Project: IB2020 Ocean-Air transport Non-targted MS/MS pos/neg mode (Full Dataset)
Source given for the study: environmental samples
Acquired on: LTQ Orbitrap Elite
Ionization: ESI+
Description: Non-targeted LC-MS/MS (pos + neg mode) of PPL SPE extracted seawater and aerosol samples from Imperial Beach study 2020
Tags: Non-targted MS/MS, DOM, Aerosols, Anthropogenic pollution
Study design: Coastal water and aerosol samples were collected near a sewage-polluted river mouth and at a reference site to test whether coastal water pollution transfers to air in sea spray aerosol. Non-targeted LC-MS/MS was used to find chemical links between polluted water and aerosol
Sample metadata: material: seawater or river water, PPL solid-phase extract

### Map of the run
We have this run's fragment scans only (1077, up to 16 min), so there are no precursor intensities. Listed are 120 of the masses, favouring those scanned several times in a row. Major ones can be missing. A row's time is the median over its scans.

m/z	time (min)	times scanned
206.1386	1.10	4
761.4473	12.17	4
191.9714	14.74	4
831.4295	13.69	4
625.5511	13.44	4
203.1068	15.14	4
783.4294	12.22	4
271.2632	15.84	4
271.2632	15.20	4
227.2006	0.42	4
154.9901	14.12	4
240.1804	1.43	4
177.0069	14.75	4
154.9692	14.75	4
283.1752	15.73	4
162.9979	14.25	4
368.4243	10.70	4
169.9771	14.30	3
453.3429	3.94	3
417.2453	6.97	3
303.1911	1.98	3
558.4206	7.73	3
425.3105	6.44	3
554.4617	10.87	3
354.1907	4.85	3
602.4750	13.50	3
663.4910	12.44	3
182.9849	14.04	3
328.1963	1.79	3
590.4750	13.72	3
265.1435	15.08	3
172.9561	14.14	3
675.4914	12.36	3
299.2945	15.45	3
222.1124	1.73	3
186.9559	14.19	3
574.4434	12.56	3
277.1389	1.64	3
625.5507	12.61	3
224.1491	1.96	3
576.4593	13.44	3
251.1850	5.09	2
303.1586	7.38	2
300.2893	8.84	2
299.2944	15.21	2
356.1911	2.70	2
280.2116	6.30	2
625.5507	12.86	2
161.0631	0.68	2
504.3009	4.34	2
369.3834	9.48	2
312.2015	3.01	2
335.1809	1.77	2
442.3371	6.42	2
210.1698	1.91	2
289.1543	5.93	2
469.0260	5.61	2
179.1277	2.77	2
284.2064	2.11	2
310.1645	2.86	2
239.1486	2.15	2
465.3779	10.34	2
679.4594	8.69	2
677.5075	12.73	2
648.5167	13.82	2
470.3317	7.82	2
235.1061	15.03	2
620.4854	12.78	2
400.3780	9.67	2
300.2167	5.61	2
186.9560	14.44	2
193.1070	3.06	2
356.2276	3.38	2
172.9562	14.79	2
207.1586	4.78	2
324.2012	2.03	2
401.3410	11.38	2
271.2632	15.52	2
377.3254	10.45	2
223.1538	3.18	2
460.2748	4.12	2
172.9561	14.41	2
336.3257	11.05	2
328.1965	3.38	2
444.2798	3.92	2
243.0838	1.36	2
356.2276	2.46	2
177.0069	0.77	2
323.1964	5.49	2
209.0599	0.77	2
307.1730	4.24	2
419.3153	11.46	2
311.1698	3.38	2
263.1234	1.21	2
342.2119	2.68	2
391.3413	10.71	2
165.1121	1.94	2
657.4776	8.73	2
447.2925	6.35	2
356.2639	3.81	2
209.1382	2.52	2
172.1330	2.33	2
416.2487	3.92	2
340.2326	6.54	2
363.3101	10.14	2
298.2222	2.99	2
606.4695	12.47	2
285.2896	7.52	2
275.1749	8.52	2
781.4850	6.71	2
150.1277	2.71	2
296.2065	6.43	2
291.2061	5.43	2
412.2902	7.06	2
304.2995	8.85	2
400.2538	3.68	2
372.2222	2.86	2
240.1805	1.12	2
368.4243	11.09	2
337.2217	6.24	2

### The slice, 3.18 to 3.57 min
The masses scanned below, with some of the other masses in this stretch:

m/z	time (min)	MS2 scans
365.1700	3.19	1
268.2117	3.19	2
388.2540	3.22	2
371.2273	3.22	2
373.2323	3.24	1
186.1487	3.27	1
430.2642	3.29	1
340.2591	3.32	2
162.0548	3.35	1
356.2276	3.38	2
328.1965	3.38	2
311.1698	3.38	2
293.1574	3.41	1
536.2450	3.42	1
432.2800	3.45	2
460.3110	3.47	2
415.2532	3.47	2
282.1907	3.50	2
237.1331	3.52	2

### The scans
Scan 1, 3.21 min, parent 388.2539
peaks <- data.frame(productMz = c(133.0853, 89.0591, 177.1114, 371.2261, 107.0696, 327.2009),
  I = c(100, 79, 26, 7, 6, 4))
[M+NH4]+ of C16H34O9, probably Octaethylene glycol, OCCOCCOCCOCCOCCOCCOCCOCCO. (p = 0.90). Class: Organooxygen compounds.
Possible structures for C16H34O9 [M+NH4]+ (probability): 90% Octaethylene glycol, OCCOCCOCCOCCOCCOCCOCCOCCO | 10% not listed
Peak formulas, by exact mass: m/z 89.0591 C4H9O2+ (piece *CCOCCO) | m/z 107.0696 C4H11O3+ (piece *OCCOCCO) | m/z 133.0853 C6H13O3+ (piece *CCOCCOCCO) | m/z 177.1114 C8H17O4+ (piece *CCOCCOCCOCCO) | m/z 327.2009 C14H31O8+ (piece *OCCOCCOCCOCCOCCOCCOCCO) | m/z 371.2261 C16H35O9+ (NH3 lost)

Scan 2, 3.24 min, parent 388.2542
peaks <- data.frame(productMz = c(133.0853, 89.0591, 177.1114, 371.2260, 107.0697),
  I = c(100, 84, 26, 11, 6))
C16H34O9, seen as [M+NH4]+; assigned to Octaethylene glycol, OCCOCCOCCOCCOCCOCCOCCOCCO. (p = 0.90). Class: Organooxygen compounds.
Possible structures for C16H34O9 [M+NH4]+ (probability): 90% Octaethylene glycol, OCCOCCOCCOCCOCCOCCOCCOCCO | 10% not listed
Peak formulas, by exact mass: m/z 89.0591 C4H9O2+ (piece *CCOCCO) | m/z 107.0697 C4H11O3+ (piece *OCCOCCO) | m/z 133.0853 C6H13O3+ (piece *CCOCCOCCO) | m/z 177.1114 C8H17O4+ (piece *CCOCCOCCOCCO) | m/z 371.2260 C16H35O9+ (NH3 lost)

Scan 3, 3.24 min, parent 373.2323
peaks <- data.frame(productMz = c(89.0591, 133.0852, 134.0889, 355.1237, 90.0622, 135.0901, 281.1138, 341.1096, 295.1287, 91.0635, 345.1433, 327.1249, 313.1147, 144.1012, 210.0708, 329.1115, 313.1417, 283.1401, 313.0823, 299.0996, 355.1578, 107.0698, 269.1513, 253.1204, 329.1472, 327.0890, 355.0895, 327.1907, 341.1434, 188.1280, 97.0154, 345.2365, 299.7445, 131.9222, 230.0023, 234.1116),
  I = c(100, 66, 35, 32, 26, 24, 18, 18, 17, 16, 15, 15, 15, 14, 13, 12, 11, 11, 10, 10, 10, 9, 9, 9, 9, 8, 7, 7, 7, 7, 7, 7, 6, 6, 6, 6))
Tentative composition C18H33N2O6+. This scan alone may not settle the call.

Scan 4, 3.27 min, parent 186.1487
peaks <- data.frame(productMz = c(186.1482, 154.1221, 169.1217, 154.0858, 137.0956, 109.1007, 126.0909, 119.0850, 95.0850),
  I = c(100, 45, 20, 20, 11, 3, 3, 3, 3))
Tentatively methyl 2-[1-(aminomethyl)cyclohexyl]acetate, COC(=O)CC1(CN)CCCCC1 (C10H19NO2, [M+H]+). (p = 0.63). Class: Carboxylic acids and derivatives.
Possible structures for C10H19NO2 [M+H]+ (probability): 63% methyl 2-[1-(aminomethyl)cyclohexyl]acetate, COC(=O)CC1(CN)CCCCC1 | 7% Atagabalin, CC1CC(CN)(CC(=O)O)CC1C | 30% not listed
Peak formulas, by exact mass: m/z 95.0850 C7H11+ (C3H9NO2 lost) | m/z 109.1007 C8H13+ (C2H7NO2 lost) | m/z 119.0850 C9H11+ | m/z 126.0909 C7H12NO+ (C3H8O lost) | m/z 137.0956 C9H13O+ | m/z 154.1221 C9H16NO+ (CH4O lost) | m/z 169.1217 C10H17O2+ (NH3 lost) | m/z 186.1482 C10H20NO2+ precursor

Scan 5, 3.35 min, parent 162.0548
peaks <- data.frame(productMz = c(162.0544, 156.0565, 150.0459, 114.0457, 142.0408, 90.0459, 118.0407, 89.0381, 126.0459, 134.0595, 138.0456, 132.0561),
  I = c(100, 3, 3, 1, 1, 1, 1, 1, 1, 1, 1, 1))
Ion formula C9H8NO2+; adduct and structure open.

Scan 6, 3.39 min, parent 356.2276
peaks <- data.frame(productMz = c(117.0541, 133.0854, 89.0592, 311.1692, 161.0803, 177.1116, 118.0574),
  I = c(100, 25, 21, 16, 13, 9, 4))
C15H34NO8+; most likely C15H30O8 as [M+NH4]+. No structure assigned. (p = 0.96).
Peak formulas, by exact mass: m/z 89.0592 C4H9O2+ | m/z 117.0541 C5H9O3+ | m/z 133.0854 C6H13O3+ | m/z 161.0803 C7H13O4+ | m/z 177.1116 C8H17O4+ (C7H17NO4 lost) | m/z 311.1692 C13H27O8+ (C2H7N lost)

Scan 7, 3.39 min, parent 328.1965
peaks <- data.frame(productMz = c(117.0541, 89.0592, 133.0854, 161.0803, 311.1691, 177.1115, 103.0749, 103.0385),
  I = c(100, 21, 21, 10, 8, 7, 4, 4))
[M+NH4]+ of C13H26O8, probably COC(=O)COCCOCCOCCOCCOCCO. (p = 0.73). Class: Carboxylic acids and derivatives.
Possible structures for C13H26O8 [M+NH4]+ (probability): 73% COC(=O)COCCOCCOCCOCCOCCO | 27% not listed
Peak formulas, by exact mass: m/z 89.0592 C4H9O2+ (piece *CCOCCO) | m/z 103.0385 C4H7O3+ | m/z 103.0749 C5H11O2+ | m/z 117.0541 C5H9O3+ | m/z 133.0854 C6H13O3+ (piece *CCOCCOCCO) | m/z 161.0803 C7H13O4+ | m/z 177.1115 C8H17O4+ (piece *CCOCCOCCOCCO) | m/z 311.1691 C13H27O8+ (NH3 lost)

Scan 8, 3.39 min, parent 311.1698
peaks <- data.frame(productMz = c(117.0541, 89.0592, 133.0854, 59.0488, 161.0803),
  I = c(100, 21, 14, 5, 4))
Elutes with scan 7, and together they fit one molecule, C13H26O8, as [M+NH4]+ there and [M+H]+ here. So this ion is probably C13H27O8+.
Peak formulas, by exact mass: m/z 59.0488 C3H7O+ | m/z 89.0592 C4H9O2+ | m/z 117.0541 C5H9O3+ (C8H18O5 lost) | m/z 133.0854 C6H13O3+ (C7H14O5 lost) | m/z 161.0803 C7H13O4+ (C6H14O4 lost)

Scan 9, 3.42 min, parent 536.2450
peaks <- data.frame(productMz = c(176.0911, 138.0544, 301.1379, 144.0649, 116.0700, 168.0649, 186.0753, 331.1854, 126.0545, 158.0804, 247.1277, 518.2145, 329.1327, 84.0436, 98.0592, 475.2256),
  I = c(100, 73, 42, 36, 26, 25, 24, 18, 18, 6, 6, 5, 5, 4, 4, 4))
C22H38N3O12+; most likely C22H37N3O12 as [M+H]+. No structure assigned. (p = 0.94). Class: Saccharolipids.
Possible structures for C22H37N3O12 [M+H]+ (probability): 15% COC(=O)CCC(NC(=O)C(C)NC(=O)C(C)OC1C(O)C(CO)OC(OC)C1NC(C)=O)C(=O)OC (in silico) | 85% not listed
Peak formulas, by exact mass: m/z 84.0436 C4H6NO+ | m/z 98.0592 C5H8NO+ | m/z 116.0700 C5H10NO2+ | m/z 126.0545 C6H8NO2+ | m/z 138.0544 C7H8NO2+ | m/z 144.0649 C6H10NO3+ | m/z 158.0804 C7H12NO3+ | m/z 168.0649 C8H10NO3+ | m/z 176.0911 C7H14NO4+ | m/z 186.0753 C8H12NO4+ | m/z 247.1277 C10H19N2O5+ | m/z 301.1379 C13H21N2O6+ | m/z 329.1327 C14H21N2O7+ | m/z 331.1854 C15H27N2O6+ | m/z 475.2256 C21H35N2O10+ (CH3NO2 lost)

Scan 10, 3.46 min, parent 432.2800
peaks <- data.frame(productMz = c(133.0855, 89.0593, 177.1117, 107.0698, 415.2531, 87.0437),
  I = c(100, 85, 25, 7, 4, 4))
[M+NH4]+ of C18H38O10, probably Nonaethylene glycol, OCCOCCOCCOCCOCCOCCOCCOCCOCCO. (p = 0.88). Class: Organooxygen compounds.
Possible structures for C18H38O10 [M+NH4]+ (probability): 88% Nonaethylene glycol, OCCOCCOCCOCCOCCOCCOCCOCCOCCO | 12% not listed
Peak formulas, by exact mass: m/z 87.0437 C4H7O2+ | m/z 89.0593 C4H9O2+ (piece *CCOCCO) | m/z 107.0698 C4H11O3+ (piece *OCCOCCO) | m/z 133.0855 C6H13O3+ (piece *CCOCCOCCO) | m/z 177.1117 C8H17O4+ (piece *CCOCCOCCOCCO) | m/z 415.2531 C18H39O10+ (NH3 lost)

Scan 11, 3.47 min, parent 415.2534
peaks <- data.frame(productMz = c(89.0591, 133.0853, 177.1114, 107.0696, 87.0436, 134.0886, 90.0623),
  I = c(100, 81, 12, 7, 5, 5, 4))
Comes out with scan 10, and together they fit one molecule, C18H38O10, as [M+NH4]+ there and [M+H]+ here. Level 3: C18H38O10 | [M+H]+ | Nonaethylene glycol or isomer | OCCOCCOCCOCCOCCOCCOCCOCCOCCO. (Organic oxygen compounds / Organooxygen compounds).
Peak formulas, by exact mass: m/z 87.0436 C4H7O2+ | m/z 89.0591 C4H9O2+ | m/z 107.0696 C4H11O3+ | m/z 133.0853 C6H13O3+ | m/z 177.1114 C8H17O4+

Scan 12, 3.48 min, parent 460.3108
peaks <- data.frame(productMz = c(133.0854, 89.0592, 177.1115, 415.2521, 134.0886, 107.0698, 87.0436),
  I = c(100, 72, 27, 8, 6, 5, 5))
Tentatively PEG-10EO, CCOCCOCCOCCOCCOCCOCCOCCOCCOCCO (C20H42O10, [M+NH4]+). (p = 0.55). Class: Organooxygen compounds.
Possible structures for C20H42O10 [M+NH4]+ (probability): 55% PEG-10EO, CCOCCOCCOCCOCCOCCOCCOCCOCCOCCO | 45% not listed
Peak formulas, by exact mass: m/z 87.0436 C4H7O2+ | m/z 89.0592 C4H9O2+ | m/z 107.0698 C4H11O3+ | m/z 133.0854 C6H13O3+ | m/z 177.1115 C8H17O4+ | m/z 415.2521 C18H39O10+ (C2H7N lost)

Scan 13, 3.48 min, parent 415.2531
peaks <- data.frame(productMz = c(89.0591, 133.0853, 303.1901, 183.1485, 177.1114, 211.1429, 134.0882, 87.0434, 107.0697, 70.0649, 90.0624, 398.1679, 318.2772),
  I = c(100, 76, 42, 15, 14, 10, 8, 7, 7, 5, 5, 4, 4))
Appears at about the same time as scan 10, and together they fit one molecule, C18H38O10, as [M+NH4]+ there and [M+H]+ here. [M+H]+ of C18H38O10, probably Nonaethylene glycol, OCCOCCOCCOCCOCCOCCOCCOCCOCCO. This scan alone may not settle the call. (p = 0.76).
Possible structures for C18H38O10 [M+H]+ (probability): 76% Nonaethylene glycol, OCCOCCOCCOCCOCCOCCOCCOCCOCCO | 24% not listed
Peak formulas, by exact mass: m/z 87.0434 C4H7O2+ | m/z 89.0591 C4H9O2+ (piece *CCOCCO) | m/z 107.0697 C4H11O3+ (piece *OCCOCCO) | m/z 133.0853 C6H13O3+ (piece *CCOCCOCCO) | m/z 177.1114 C8H17O4+ (piece *CCOCCOCCOCCO)

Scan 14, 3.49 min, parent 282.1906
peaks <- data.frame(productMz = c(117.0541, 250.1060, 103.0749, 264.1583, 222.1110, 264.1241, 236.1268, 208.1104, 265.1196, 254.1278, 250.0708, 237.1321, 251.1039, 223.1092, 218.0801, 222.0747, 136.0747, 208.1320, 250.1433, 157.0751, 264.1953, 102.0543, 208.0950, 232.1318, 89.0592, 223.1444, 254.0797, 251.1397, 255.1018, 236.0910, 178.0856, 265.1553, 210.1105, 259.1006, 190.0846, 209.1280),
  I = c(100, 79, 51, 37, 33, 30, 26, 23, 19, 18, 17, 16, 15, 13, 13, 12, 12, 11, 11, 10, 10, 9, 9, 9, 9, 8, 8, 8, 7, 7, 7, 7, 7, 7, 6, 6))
C12H28NO6+; most likely C12H24O6 as [M+NH4]+. No structure assigned.

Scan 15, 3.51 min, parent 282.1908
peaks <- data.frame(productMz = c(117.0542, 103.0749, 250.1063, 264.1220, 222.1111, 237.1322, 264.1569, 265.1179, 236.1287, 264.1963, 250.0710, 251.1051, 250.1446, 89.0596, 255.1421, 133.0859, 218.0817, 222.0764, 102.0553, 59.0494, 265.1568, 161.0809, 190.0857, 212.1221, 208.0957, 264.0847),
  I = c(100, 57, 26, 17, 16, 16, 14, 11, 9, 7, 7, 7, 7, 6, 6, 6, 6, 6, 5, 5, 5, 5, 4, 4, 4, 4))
C12H28NO6+; most likely C12H24O6 as [M+NH4]+. No structure assigned. (p = 0.90).
Possible structures for C12H24O6 [M+NH4]+ (probability): 11% ethyl 3-[2-[2-(2-methoxyethoxy)ethoxy]ethoxy]propanoate, CCOC(=O)CCOCCOCCOCCOC | 89% not listed
Peak formulas, by exact mass: m/z 59.0494 C3H7O+ | m/z 89.0596 C4H9O2+ (C8H19NO4 lost) | m/z 103.0749 C5H11O2+ (C7H17NO4 lost) | m/z 117.0542 C5H9O3+ | m/z 133.0859 C6H13O3+ (C6H15NO3 lost) | m/z 237.1322 C10H21O6+ (C2H7N lost)

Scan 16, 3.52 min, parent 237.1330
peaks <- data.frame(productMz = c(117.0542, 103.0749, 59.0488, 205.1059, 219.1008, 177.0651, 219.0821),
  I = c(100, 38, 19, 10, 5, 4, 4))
C10H21O6+; most likely C10H20O6 as [M+H]+. No structure assigned. (p = 0.97).
Possible structures for C10H20O6 [M+H]+ (probability): 19% methyl 2-[2-[2-(2-methoxyethoxy)ethoxy]ethoxy]acetate, COCCOCCOCCOCC(=O)OC | 6% 2-methoxyethyl 2-[2-(2-methoxyethoxy)ethoxy]acetate, COCCOCCOCC(=O)OCCOC | 5% 3-[2-[2-(2-methoxyethoxy)ethoxy]ethoxy]propanoic acid, COCCOCCOCCOCCC(=O)O | 3% 2-[2-(2-methoxyethoxy)ethoxy]ethyl 2-methoxyacetate, COCCOCCOCCOC(=O)COC | 67% not listed
Peak formulas, by exact mass: m/z 59.0488 C3H7O+ (C7H14O5 lost) | m/z 103.0749 C5H11O2+ (C5H10O4 lost) | m/z 117.0542 C5H9O3+ (C5H12O3 lost) | m/z 205.1059 C9H17O5+ (CH4O lost)

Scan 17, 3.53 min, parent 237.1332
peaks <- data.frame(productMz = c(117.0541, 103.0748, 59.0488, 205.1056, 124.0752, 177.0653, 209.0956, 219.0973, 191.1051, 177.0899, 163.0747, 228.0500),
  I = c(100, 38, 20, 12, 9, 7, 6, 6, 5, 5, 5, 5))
C10H21O6+; most likely C10H20O6 as [M+H]+. No structure assigned. (p = 0.97).
Possible structures for C10H20O6 [M+H]+ (probability): 19% methyl 2-[2-[2-(2-methoxyethoxy)ethoxy]ethoxy]acetate, COCCOCCOCCOCC(=O)OC | 6% 2-methoxyethyl 2-[2-(2-methoxyethoxy)ethoxy]acetate, COCCOCCOCC(=O)OCCOC | 5% 3-[2-[2-(2-methoxyethoxy)ethoxy]ethoxy]propanoic acid, COCCOCCOCCOCCC(=O)O | 3% 2-[2-(2-methoxyethoxy)ethoxy]ethyl 2-methoxyacetate, COCCOCCOCCOC(=O)COC | 67% not listed
Peak formulas, by exact mass: m/z 59.0488 C3H7O+ (C7H14O5 lost) | m/z 103.0748 C5H11O2+ (C5H10O4 lost) | m/z 117.0541 C5H9O3+ (C5H12O3 lost) | m/z 205.1056 C9H17O5+ (CH4O lost)

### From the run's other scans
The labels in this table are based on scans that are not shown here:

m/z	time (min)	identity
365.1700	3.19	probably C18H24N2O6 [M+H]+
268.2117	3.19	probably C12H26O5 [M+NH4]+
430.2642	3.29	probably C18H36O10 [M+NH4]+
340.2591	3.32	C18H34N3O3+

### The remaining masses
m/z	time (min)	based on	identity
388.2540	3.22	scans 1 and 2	likely Octaethylene glycol, C16H34O9 [M+NH4]+, usually a lab contaminant
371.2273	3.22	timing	probably [M+H]+ of the molecule that gives 388.2540 (likely Octaethylene glycol), usually a lab contaminant
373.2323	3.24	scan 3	tentatively C18H33N2O6+
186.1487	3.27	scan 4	tentatively methyl 2-[1-(aminomethyl)cyclohexyl]acetate, C10H19NO2 [M+H]+
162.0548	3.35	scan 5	probably C9H8NO2+
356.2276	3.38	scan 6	probably C15H30O8 [M+NH4]+, in a PEG-type series, so probably a contaminant
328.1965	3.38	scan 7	likely COC(=O)COCCOCCOCCOCCOCCO, C13H26O8 [M+NH4]+, usually a lab contaminant
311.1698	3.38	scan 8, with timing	probably [M+H]+ of the molecule that gives 328.1965 (likely COC(=O)COCCOCCOCCOCCOCCO), usually a lab contaminant
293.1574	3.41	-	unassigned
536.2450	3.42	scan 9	probably C22H37N3O12 [M+H]+
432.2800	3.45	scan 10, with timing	probably [M+NH4]+ of the molecule that gives 415.2532 (likely Nonaethylene glycol), usually a lab contaminant
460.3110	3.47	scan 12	tentatively PEG-10EO, C20H42O10 [M+NH4]+, usually a lab contaminant
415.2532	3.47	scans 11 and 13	likely Nonaethylene glycol, C18H38O10 [M+H]+, usually a lab contaminant
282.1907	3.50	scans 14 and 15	probably C12H24O6 [M+NH4]+, in a PEG-type series, so probably a contaminant
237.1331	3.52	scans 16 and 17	probably C10H20O6 [M+H]+

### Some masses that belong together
- At 3.22 min, 2 masses probably come from one molecule, likely Octaethylene glycol (C16H34O9), usually a lab contaminant: 388.2540 [M+NH4]+ and 371.2273 [M+H]+.
- At 3.38 min, 2 masses probably come from one molecule, likely COC(=O)COCCOCCOCCOCCOCCO (C13H26O8), usually a lab contaminant: 328.1965 [M+NH4]+ and 311.1698 [M+H]+.
- At 3.47 min, 2 masses probably come from one molecule, likely Nonaethylene glycol (C18H38O10), usually a lab contaminant: 415.2532 [M+H]+ and 432.2800 [M+NH4]+.